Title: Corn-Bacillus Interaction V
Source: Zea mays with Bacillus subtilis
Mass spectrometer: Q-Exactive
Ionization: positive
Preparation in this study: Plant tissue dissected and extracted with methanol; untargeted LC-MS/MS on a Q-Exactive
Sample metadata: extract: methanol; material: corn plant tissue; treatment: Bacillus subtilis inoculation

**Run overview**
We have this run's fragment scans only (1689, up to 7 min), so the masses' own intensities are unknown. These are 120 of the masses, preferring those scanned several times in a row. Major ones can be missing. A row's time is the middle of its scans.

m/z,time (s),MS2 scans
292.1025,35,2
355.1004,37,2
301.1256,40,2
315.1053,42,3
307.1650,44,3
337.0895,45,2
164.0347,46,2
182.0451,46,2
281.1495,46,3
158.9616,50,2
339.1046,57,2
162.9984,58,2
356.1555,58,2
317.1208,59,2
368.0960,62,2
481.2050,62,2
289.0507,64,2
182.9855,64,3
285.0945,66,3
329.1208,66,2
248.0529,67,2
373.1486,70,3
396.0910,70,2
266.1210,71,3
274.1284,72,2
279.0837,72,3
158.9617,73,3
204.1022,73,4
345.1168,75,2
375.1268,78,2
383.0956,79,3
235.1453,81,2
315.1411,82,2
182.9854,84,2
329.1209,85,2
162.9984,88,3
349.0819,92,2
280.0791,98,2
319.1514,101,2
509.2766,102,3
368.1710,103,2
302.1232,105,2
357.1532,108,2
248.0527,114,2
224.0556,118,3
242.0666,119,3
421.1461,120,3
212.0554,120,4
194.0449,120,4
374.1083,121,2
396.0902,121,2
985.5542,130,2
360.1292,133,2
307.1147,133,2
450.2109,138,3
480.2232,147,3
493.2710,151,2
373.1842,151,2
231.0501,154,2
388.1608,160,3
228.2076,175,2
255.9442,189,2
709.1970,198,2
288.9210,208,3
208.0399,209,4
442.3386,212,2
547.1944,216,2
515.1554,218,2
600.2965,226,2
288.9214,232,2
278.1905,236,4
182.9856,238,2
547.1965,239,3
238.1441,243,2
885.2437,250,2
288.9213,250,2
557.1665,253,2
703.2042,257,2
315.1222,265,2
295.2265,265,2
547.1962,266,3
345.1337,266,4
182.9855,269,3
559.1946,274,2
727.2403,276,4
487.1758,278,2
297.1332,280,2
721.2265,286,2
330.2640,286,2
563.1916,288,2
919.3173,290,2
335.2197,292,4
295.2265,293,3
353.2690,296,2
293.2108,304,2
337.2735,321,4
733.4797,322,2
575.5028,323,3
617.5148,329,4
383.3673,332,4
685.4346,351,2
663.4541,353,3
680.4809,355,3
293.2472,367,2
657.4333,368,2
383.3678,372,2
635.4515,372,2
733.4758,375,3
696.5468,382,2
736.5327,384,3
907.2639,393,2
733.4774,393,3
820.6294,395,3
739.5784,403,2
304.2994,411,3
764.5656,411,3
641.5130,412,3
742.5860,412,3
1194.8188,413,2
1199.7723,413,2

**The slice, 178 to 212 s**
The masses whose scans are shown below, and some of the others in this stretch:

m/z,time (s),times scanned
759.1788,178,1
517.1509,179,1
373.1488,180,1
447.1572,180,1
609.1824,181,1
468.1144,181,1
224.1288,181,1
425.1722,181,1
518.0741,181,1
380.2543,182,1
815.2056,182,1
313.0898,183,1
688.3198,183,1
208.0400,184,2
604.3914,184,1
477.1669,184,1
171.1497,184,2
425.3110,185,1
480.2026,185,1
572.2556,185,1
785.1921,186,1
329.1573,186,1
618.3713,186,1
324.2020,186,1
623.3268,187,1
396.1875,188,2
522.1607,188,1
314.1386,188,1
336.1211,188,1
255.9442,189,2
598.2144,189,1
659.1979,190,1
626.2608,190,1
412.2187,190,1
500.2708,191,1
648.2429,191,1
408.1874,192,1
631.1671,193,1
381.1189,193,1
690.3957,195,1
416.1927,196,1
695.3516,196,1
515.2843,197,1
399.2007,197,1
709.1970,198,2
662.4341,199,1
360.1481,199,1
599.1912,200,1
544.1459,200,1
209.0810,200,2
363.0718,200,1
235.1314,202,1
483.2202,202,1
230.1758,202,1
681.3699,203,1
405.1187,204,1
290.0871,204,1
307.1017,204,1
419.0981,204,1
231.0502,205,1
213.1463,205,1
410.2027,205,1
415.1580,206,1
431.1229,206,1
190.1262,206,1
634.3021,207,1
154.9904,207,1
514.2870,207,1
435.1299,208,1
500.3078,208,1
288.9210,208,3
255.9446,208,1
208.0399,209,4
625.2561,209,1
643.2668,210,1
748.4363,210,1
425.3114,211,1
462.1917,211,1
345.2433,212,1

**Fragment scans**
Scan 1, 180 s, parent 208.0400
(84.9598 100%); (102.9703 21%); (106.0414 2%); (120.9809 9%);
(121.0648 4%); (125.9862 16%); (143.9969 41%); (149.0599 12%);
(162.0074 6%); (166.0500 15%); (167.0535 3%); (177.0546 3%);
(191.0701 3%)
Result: Reads as calcium adduct ion (CaC7H10N3O2+).

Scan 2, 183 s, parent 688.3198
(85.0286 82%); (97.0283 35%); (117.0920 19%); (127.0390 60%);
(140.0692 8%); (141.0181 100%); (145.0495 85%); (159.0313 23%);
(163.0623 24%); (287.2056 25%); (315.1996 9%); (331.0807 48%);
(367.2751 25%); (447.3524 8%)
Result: Best ion formula, uncertain: C32H50NO15+.
Fragment ions: 331.0807 C17H15O7+; 163.0623 C9H9NO2+•; 159.0313 C9H5NO2+•; 145.0495 C6H9O4+; 141.0181 C6H5O4+; 127.0390 C6H7O3+; 117.0920 C6H13O2+; 97.0283 C5H5O2+; 85.0286 C4H5O2+

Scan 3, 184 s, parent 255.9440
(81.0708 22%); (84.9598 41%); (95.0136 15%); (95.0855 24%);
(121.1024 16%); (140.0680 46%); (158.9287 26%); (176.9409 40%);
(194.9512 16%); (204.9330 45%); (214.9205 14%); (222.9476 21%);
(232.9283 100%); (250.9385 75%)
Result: Reads as inorganic or metal-containing ion.

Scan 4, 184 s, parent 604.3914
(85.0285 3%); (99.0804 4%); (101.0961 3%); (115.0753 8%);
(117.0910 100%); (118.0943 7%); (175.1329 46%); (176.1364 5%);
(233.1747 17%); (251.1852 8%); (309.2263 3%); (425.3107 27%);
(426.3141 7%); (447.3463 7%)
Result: C27H58NO13+; most likely C27H54O13 as [M+NH4]+. No structure assigned.
Fragment ions: 425.3107 C21H45O8+; 251.1852 C12H27O5+; 233.1747 C12H25O4+; 175.1329 C9H19O3+; 117.0910 C6H13O2+; 115.0753 C6H11O2+
Ranked candidates for C27H54O13 [M+NH4]+: 0.14 CC(O)COC(C)COC(C)COC(C)COC(C)COC(C)COC(C)COC1OC(CO)C(O)C(O)C1O (in silico); 0.04 CC(CO)OCC(C)OCC(C)OCC(C)OCC(C)OCC(C)OCC(C)OC1OC(CO)C(O)C(O)C1O (in silico); 0.82 other

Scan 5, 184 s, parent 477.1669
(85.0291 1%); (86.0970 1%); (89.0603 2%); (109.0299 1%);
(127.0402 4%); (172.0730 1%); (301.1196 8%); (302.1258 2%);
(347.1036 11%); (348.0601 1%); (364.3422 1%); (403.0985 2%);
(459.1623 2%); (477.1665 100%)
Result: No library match. No confident formula. Fragments with one fitting formula: 89.0603 C4H9O2+, 86.0970 C5H12N+, 85.0291 C4H5O2+.

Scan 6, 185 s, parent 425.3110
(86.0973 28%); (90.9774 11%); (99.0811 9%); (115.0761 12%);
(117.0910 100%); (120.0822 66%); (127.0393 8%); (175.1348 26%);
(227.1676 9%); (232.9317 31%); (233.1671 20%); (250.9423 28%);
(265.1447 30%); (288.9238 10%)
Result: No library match. No confident formula. Fragments with one fitting formula: 127.0393 C6H7O3+, 115.0761 C6H11O2+, 99.0811 C6H11O+, 86.0973 C5H12N+.

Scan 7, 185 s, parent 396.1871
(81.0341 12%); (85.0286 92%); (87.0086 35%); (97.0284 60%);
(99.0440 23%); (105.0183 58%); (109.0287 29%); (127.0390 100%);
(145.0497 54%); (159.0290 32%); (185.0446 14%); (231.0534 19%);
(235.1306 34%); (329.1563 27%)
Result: C16H30NO10+; most likely C16H26O10 as [M+NH4]+. No structure assigned.
Fragment ions: 185.0446 C8H9O5+; 159.0290 C6H7O5+; 145.0497 C6H9O4+; 127.0390 C6H7O3+; 109.0287 C6H5O2+; 105.0183 C3H5O4+; 99.0440 C5H7O2+; 97.0284 C5H5O2+; 87.0086 C3H3O3+; 85.0286 C4H5O2+; 81.0341 C5H5O+
Ranked candidates for C16H26O10 [M+NH4]+: 0.15 CCCCCCC(=O)OC1OC(COC(=O)CC(=O)O)C(O)C(O)C1O (in silico); 0.85 other

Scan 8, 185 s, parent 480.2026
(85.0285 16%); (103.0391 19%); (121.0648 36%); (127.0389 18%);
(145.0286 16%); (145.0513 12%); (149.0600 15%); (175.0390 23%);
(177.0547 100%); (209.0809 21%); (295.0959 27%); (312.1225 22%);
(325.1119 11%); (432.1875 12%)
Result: C27H30NO7+; most likely C27H29NO7 as [M+H]+. No structure assigned.
Fragment ions: 312.1225 C18H18NO4+; 295.0959 C18H15O4+; 209.0809 C11H13O4+; 177.0547 C10H9O3+; 175.0390 C10H7O3+; 149.0600 C9H9O2+; 145.0286 C9H5O2+; 127.0389 C6H7O3+; 121.0648 C8H9O+; 103.0391 C4H7O3+; 85.0285 C4H5O2+
Ranked candidates for C27H29NO7 [M+H]+: 0.16 COc1cc(C=CC(=O)NCCc2ccc(O)cc2)ccc1OC(CO)C(O)c1ccc(O)cc1 (in silico); 0.84 other

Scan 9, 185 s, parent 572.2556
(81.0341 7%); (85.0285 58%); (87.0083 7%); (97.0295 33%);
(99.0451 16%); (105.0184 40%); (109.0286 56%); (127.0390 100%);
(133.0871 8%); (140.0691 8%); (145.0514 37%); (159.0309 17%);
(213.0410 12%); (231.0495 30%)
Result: Composition C23H42NO15+; not identified further.
Fragment ions: 231.0495 C9H11O7+; 213.0410 C12H7NO3+•; 159.0309 C9H5NO2+•; 127.0390 C6H7O3+; 109.0286 C6H5O2+; 105.0184 C3H5O4+; 87.0083 C3H3O3+; 85.0285 C4H5O2+; 81.0341 C5H5O+

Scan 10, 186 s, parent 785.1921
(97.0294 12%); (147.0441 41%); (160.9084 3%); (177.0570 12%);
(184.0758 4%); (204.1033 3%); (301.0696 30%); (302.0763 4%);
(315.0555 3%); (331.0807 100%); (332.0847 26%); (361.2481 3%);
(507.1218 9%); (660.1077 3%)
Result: C37H37O19+; most likely C37H36O19 as [M+H]+. No structure assigned. Likely class: Flavonoids.
Fragment ions: 331.0807 C17H15O7+; 301.0696 C16H13O6+; 147.0441 C9H7O2+; 97.0294 C5H5O2+

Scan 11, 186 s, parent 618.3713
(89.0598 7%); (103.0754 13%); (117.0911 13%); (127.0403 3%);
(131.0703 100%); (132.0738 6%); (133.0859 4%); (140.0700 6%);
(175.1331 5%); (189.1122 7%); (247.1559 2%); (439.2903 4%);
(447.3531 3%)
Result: Best ion formula, uncertain: C27H56NO14+.
Fragment ions: 439.2903 C21H43O9+; 189.1122 C9H17O4+; 175.1331 C9H19O3+; 140.0700 C7H10NO2+; 133.0859 C6H13O3+; 131.0703 C6H11O3+; 117.0911 C6H13O2+; 103.0754 C5H11O2+; 89.0598 C4H9O2+

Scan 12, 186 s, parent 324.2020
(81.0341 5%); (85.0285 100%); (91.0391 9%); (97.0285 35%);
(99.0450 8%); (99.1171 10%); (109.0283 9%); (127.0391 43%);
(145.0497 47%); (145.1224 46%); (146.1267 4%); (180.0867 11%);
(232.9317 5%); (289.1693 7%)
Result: C14H30NO7+; most likely C14H26O7 as [M+NH4]+. No structure assigned.
Fragment ions: 180.0867 C6H14NO5+; 145.1224 C8H17O2+; 145.0497 C6H9O4+; 127.0391 C6H7O3+; 109.0283 C6H5O2+; 99.1171 C7H15+; 99.0450 C5H7O2+; 97.0285 C5H5O2+; 91.0391 C3H7O3+; 85.0285 C4H5O2+; 81.0341 C5H5O+

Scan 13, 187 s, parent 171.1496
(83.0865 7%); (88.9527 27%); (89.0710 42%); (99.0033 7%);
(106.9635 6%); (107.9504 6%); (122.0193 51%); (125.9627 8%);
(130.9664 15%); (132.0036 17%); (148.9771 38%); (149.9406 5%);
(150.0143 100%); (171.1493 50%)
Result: Best ion formula, uncertain: C9H19N2O+. The call may need more than this one scan. Some main peaks are unassigned, so the spectrum may be mixed.

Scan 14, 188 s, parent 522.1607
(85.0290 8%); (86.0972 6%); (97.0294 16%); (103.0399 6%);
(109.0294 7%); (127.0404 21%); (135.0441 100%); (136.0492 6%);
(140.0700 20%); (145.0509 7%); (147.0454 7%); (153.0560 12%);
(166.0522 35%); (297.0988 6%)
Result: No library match. No confident formula. Fragments with one fitting formula: 103.0399 C4H7O3+, 86.0972 C5H12N+, 85.0290 C4H5O2+.

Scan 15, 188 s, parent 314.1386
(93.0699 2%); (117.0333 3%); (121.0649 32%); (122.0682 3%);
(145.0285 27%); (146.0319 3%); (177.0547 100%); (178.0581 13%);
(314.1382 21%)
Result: [M+H]+ of feruloyltyramine (C18H19NO4); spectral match. COc1cc(C=CC(O)=NCCc2ccc(O)cc2)ccc1O Stereochemistry is not determined. (Phenols).
Fragment ions: 314.1382 precursor; 177.0547 C10H9O3+; 145.0285 C9H5O2+; 121.0649 C8H9O+ from *CCc1ccc(O)cc1; 117.0333 C8H5O+; 93.0699 C7H9+

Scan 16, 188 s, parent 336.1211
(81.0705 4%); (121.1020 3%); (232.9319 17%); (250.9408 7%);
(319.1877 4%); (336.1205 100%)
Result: Appears at about the same time as scan 15, and together they fit one molecule, C18H19NO4, as [M+H]+ there and [M+Na]+ here. That would make the ion C18H19NNaO4+.

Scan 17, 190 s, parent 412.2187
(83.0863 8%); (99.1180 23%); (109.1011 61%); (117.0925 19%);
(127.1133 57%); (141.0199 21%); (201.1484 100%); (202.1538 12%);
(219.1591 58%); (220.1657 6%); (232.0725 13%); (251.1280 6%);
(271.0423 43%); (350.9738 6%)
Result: C17H34NO10+; most likely C17H30O10 as [M+NH4]+. No structure assigned. Likely class: Fatty Acyls.
Fragment ions: 251.1280 C14H19O4+; 219.1591 C11H23O4+; 201.1484 C11H21O3+; 109.1011 C8H13+; 83.0863 C6H11+

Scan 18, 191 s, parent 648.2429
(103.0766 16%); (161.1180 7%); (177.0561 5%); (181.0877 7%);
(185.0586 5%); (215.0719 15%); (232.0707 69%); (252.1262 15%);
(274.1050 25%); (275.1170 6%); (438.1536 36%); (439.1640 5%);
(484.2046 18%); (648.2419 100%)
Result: Best ion formula, uncertain: C33H39NNaO11+. This ion alone may not settle the call.
Fragment ions: 648.2419 precursor; 484.2046 C25H33NaO8+•; 274.1050 C13H17NNaO4+; 232.0707 C11H13NaO4+•; 215.0719 C16H9N+•; 181.0877 C13H11N+•; 161.1180 C8H17O3+

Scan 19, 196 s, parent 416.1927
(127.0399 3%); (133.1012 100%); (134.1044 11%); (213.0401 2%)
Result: C19H30NO9+; most likely C19H26O9 as [M+NH4]+. No structure assigned.
Fragment ions: 133.1012 C10H13+
Ranked candidates for C19H26O9 [M+NH4]+: 0.16 CC(C)c1ccc(COC2OC(COC(=O)CC(=O)O)C(O)C(O)C2O)cc1 (in silico); 0.84 other

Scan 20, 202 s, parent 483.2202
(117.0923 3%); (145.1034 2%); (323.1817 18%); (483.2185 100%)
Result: C22H36NaO10+; most likely C22H36O10 as [M+Na]+. No structure assigned. This ion alone may not settle the call.
Fragment ions: 483.2185 precursor; 323.1817 C16H28NaO5+

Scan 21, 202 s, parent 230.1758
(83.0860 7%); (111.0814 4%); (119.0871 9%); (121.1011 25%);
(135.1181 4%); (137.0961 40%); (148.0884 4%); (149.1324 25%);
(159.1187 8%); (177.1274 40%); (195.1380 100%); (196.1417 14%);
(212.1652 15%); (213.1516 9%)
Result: C12H24NO3+; most likely C12H20O3 as [M+NH4]+. No structure assigned. Likely class: Lactones.
Fragment ions: 212.1652 C12H22NO2+ loss of H2O; 195.1380 C12H19O2+ loss of H2O + NH3; 177.1274 C12H17O+ loss of 2 H2O + NH3; 149.1324 C11H17+; 137.0961 C9H13O+; 121.1011 C9H13+; 111.0814 C7H11O+; 83.0860 C6H11+

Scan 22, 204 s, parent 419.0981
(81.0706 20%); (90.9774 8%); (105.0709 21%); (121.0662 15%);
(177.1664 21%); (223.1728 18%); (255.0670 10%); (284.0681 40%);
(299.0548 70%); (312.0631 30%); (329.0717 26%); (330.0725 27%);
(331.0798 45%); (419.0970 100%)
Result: Composition C20H19O10+; not identified further.
Fragment ions: 419.0970 precursor; 331.0798 C17H15O7+ loss of C3H4O3; 330.0725 C17H14O7+•; 312.0631 C17H12O6+•; 299.0548 C16H11O6+; 284.0681 C16H12O5+•; 105.0709 C8H9+; 81.0706 C6H9+

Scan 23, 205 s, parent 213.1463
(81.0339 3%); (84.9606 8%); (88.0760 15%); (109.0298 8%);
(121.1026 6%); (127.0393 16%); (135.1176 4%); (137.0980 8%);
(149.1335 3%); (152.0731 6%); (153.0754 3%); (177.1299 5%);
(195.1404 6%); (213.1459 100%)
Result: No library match. No confident formula.

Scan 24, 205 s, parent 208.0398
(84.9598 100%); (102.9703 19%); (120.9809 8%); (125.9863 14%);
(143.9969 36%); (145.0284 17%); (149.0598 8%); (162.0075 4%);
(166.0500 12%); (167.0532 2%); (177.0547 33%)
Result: Reads as calcium adduct ion (CaC7H10N3O2+).

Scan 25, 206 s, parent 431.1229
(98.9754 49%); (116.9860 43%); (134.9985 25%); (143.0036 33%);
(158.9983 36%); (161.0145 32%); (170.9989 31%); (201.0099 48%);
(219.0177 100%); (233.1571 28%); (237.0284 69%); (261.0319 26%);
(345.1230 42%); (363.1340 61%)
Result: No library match. No confident formula. Losses from the precursor: C3H2O3 to 345.1230.

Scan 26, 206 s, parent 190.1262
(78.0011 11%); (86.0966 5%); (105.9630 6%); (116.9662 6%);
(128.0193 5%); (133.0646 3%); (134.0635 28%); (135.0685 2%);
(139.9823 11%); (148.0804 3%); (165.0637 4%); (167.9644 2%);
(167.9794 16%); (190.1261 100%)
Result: C9H20NOS+; most likely C9H19NOS as [M+H]+. No structure assigned.

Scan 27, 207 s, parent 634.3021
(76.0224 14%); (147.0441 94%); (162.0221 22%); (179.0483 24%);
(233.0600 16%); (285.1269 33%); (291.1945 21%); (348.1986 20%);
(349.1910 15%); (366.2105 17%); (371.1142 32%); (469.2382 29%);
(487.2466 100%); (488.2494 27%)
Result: C28H48N3O11S+; most likely C28H47N3O11S as [M+H]+. No structure assigned.
Fragment ions: 348.1986 C20H30NO2S+; 162.0221 C5H8NO3S+; 147.0441 C9H7O2+; 76.0224 C2H6NS+
Ranked candidates for C28H47N3O11S [M+H]+: 0.15 CCCCCC(O)C=CC1C(SCC(NC(=O)CCC(N)C(=O)O)C(=O)NCC(=O)O)CC(O)C1CC(O)CCC(=O)O (in silico); 0.85 other

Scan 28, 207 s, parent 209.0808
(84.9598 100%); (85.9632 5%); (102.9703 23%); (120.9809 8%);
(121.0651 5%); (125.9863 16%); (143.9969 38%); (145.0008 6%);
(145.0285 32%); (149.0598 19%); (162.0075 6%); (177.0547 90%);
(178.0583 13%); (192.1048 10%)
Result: Composition C11H13O4+; not identified further. Some main peaks are unassigned, so the spectrum may be mixed.

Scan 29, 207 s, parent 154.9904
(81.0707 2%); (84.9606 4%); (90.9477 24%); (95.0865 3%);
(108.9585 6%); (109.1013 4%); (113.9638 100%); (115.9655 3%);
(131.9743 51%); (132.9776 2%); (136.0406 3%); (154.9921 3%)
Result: Reads as inorganic or metal-containing ion.

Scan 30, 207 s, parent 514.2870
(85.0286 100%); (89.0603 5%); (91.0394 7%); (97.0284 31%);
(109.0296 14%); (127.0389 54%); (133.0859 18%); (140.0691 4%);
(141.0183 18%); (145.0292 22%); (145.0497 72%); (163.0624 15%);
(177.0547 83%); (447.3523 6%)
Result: C22H44NO12+; most likely C22H40O12 as [M+NH4]+. No structure assigned.
Fragment ions: 177.0547 C10H9O3+; 163.0624 C9H9NO2+•; 145.0497 C6H9O4+; 145.0292 C9H5O2+; 141.0183 C6H5O4+; 133.0859 C6H13O3+; 127.0389 C6H7O3+; 97.0284 C5H5O2+; 91.0394 C3H7O3+; 89.0603 C4H9O2+; 85.0286 C4H5O2+

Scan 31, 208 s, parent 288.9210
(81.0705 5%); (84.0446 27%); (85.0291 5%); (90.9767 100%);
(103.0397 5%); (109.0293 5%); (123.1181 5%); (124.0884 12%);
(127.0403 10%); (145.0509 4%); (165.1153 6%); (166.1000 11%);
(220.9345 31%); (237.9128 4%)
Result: Reads as inorganic or metal-containing ion. A better scan would help confirm this.

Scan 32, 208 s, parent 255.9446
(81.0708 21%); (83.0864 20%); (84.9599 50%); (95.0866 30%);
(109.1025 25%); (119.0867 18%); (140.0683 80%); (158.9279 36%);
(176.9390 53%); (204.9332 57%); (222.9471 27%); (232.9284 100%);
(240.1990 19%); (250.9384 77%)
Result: Reads as inorganic or metal-containing ion.

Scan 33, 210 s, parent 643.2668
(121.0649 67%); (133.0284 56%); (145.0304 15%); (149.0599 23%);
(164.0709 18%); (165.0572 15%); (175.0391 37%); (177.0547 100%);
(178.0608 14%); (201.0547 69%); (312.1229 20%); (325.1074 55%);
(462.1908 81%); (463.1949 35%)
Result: [M+H]+ of C36H38N2O9; best candidate, uncertain: Cannabisin E, COc1cc(C(O)C(Oc2ccc(C=CC(=O)NCCc3ccc(O)cc3)cc2OC)C(=O)NCCc2ccc(O)cc2)ccc1O.
Fragment ions: 462.1908 C27H28NO6+; 325.1074 C19H17O5+; 312.1229 C18H18NO4+; 201.0547 C12H9O3+; 177.0547 C10H9O3+; 175.0391 C10H7O3+; 165.0572 C12H7N+•; 164.0709 C9H10NO2+; 149.0599 C9H9O2+; 133.0284 C8H5O2+; 121.0649 C8H9O+
Ranked candidates for C36H38N2O9 [M+H]+: 0.59 Cannabisin E, COc1cc(C(O)C(Oc2ccc(C=CC(=O)NCCc3ccc(O)cc3)cc2OC)C(=O)NCCc2ccc(O)cc2)ccc1O; 0.11 COc1cc(C=CC(=O)NCCc2ccc(O)cc2)cc(OC(C(=O)NCCc2ccc(O)cc2)C(O)c2ccc(O)c(OC)c2)c1; 0.30 other

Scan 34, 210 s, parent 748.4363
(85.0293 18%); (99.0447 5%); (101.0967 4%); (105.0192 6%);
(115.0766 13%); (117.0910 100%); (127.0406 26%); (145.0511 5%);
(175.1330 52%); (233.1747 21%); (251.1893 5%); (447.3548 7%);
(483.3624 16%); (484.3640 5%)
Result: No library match. No confident formula. Fragments with one fitting formula: 105.0192 C3H5O4+, 99.0447 C5H7O2+.

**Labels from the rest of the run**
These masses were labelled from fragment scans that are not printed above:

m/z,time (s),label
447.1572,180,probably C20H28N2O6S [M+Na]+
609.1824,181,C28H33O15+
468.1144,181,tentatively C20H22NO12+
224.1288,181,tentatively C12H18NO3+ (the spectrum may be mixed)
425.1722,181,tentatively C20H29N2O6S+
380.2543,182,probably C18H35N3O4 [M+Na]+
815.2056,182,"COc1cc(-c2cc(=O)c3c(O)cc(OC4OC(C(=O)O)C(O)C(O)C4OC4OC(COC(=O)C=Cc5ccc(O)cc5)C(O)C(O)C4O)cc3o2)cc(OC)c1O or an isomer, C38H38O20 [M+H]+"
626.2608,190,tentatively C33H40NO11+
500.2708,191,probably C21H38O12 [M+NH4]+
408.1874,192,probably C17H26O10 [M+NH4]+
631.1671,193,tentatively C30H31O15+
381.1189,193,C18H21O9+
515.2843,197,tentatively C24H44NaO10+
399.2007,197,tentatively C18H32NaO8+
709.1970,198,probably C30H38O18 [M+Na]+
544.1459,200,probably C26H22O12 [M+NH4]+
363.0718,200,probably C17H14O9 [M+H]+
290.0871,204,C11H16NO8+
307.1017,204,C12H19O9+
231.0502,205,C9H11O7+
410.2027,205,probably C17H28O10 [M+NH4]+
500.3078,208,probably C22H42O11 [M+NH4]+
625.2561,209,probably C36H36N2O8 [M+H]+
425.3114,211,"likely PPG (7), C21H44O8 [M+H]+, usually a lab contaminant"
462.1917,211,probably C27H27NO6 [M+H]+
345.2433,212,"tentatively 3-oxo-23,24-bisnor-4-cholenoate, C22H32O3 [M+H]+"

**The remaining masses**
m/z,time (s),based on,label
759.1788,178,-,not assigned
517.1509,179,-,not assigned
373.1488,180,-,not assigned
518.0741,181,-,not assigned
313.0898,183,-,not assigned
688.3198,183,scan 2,tentatively C32H50NO15+
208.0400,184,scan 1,probably a calcium adduct ion
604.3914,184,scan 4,probably C27H54O13 [M+NH4]+
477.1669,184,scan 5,not assigned
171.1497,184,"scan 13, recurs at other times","tentatively C9H19N2O+ (the spectrum may be mixed) (perhaps background, or a peak's tail)"
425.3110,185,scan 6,not assigned
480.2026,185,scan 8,probably C27H29NO7 [M+H]+
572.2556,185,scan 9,C23H42NO15+
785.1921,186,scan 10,probably C37H36O19 [M+H]+
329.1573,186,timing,probably [M+Na]+ of the molecule that gives 324.2020 (C14H26O7)
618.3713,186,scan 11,tentatively C27H56NO14+
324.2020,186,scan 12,probably C14H26O7 [M+NH4]+
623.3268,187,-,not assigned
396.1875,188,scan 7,probably C16H26O10 [M+NH4]+
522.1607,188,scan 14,not assigned
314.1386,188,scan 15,"putatively feruloyltyramine, C18H19NO4 [M+H]+"
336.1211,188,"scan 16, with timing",probably [M+Na]+ of the molecule that gives 314.1386 (putatively feruloyltyramine)
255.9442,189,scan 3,probably an inorganic or metal-containing ion
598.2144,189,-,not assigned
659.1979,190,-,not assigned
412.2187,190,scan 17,probably C17H30O10 [M+NH4]+
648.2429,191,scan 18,tentatively C33H39NNaO11+
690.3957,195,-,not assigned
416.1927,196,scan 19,probably C19H26O9 [M+NH4]+
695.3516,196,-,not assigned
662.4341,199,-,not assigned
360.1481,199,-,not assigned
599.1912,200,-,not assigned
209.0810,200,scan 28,probably C11H13O4+ (the spectrum may be mixed)
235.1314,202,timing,probably [M+Na]+ of the molecule that gives 230.1758 (C12H20O3)
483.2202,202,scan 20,probably C22H36O10 [M+Na]+
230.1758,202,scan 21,probably C12H20O3 [M+NH4]+
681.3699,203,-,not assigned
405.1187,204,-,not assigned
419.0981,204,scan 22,C20H19O10+
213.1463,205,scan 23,not assigned
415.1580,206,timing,probably [M+Na]+ of the molecule that gives 410.2027 (C17H28O10)
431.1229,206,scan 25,not assigned
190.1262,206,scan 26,probably C9H19NOS [M+H]+
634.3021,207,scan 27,probably C28H47N3O11S [M+H]+
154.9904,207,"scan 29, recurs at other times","probably an inorganic or metal-containing ion (perhaps background, or a peak's tail)"
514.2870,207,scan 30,probably C22H40O12 [M+NH4]+
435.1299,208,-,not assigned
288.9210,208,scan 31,probably an inorganic or metal-containing ion
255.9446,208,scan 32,probably an inorganic or metal-containing ion
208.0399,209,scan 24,probably a calcium adduct ion
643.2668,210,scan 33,"tentatively Cannabisin E, C36H38N2O9 [M+H]+"
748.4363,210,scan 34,not assigned

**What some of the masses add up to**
- At 186 s, 2 masses probably come from one molecule, C14H26O7: 324.2020 [M+NH4]+ and 329.1573 [M+Na]+.
- At 188 s, 2 masses probably come from one molecule, putatively feruloyltyramine (C18H19NO4): 314.1386 [M+H]+ and 336.1211 [M+Na]+.
- At 202 s, 2 masses probably come from one molecule, C12H20O3: 230.1758 [M+NH4]+ and 235.1314 [M+Na]+.
- At 205 s, 2 masses probably come from one molecule, C17H28O10: 410.2027 [M+NH4]+ and 415.1580 [M+Na]+.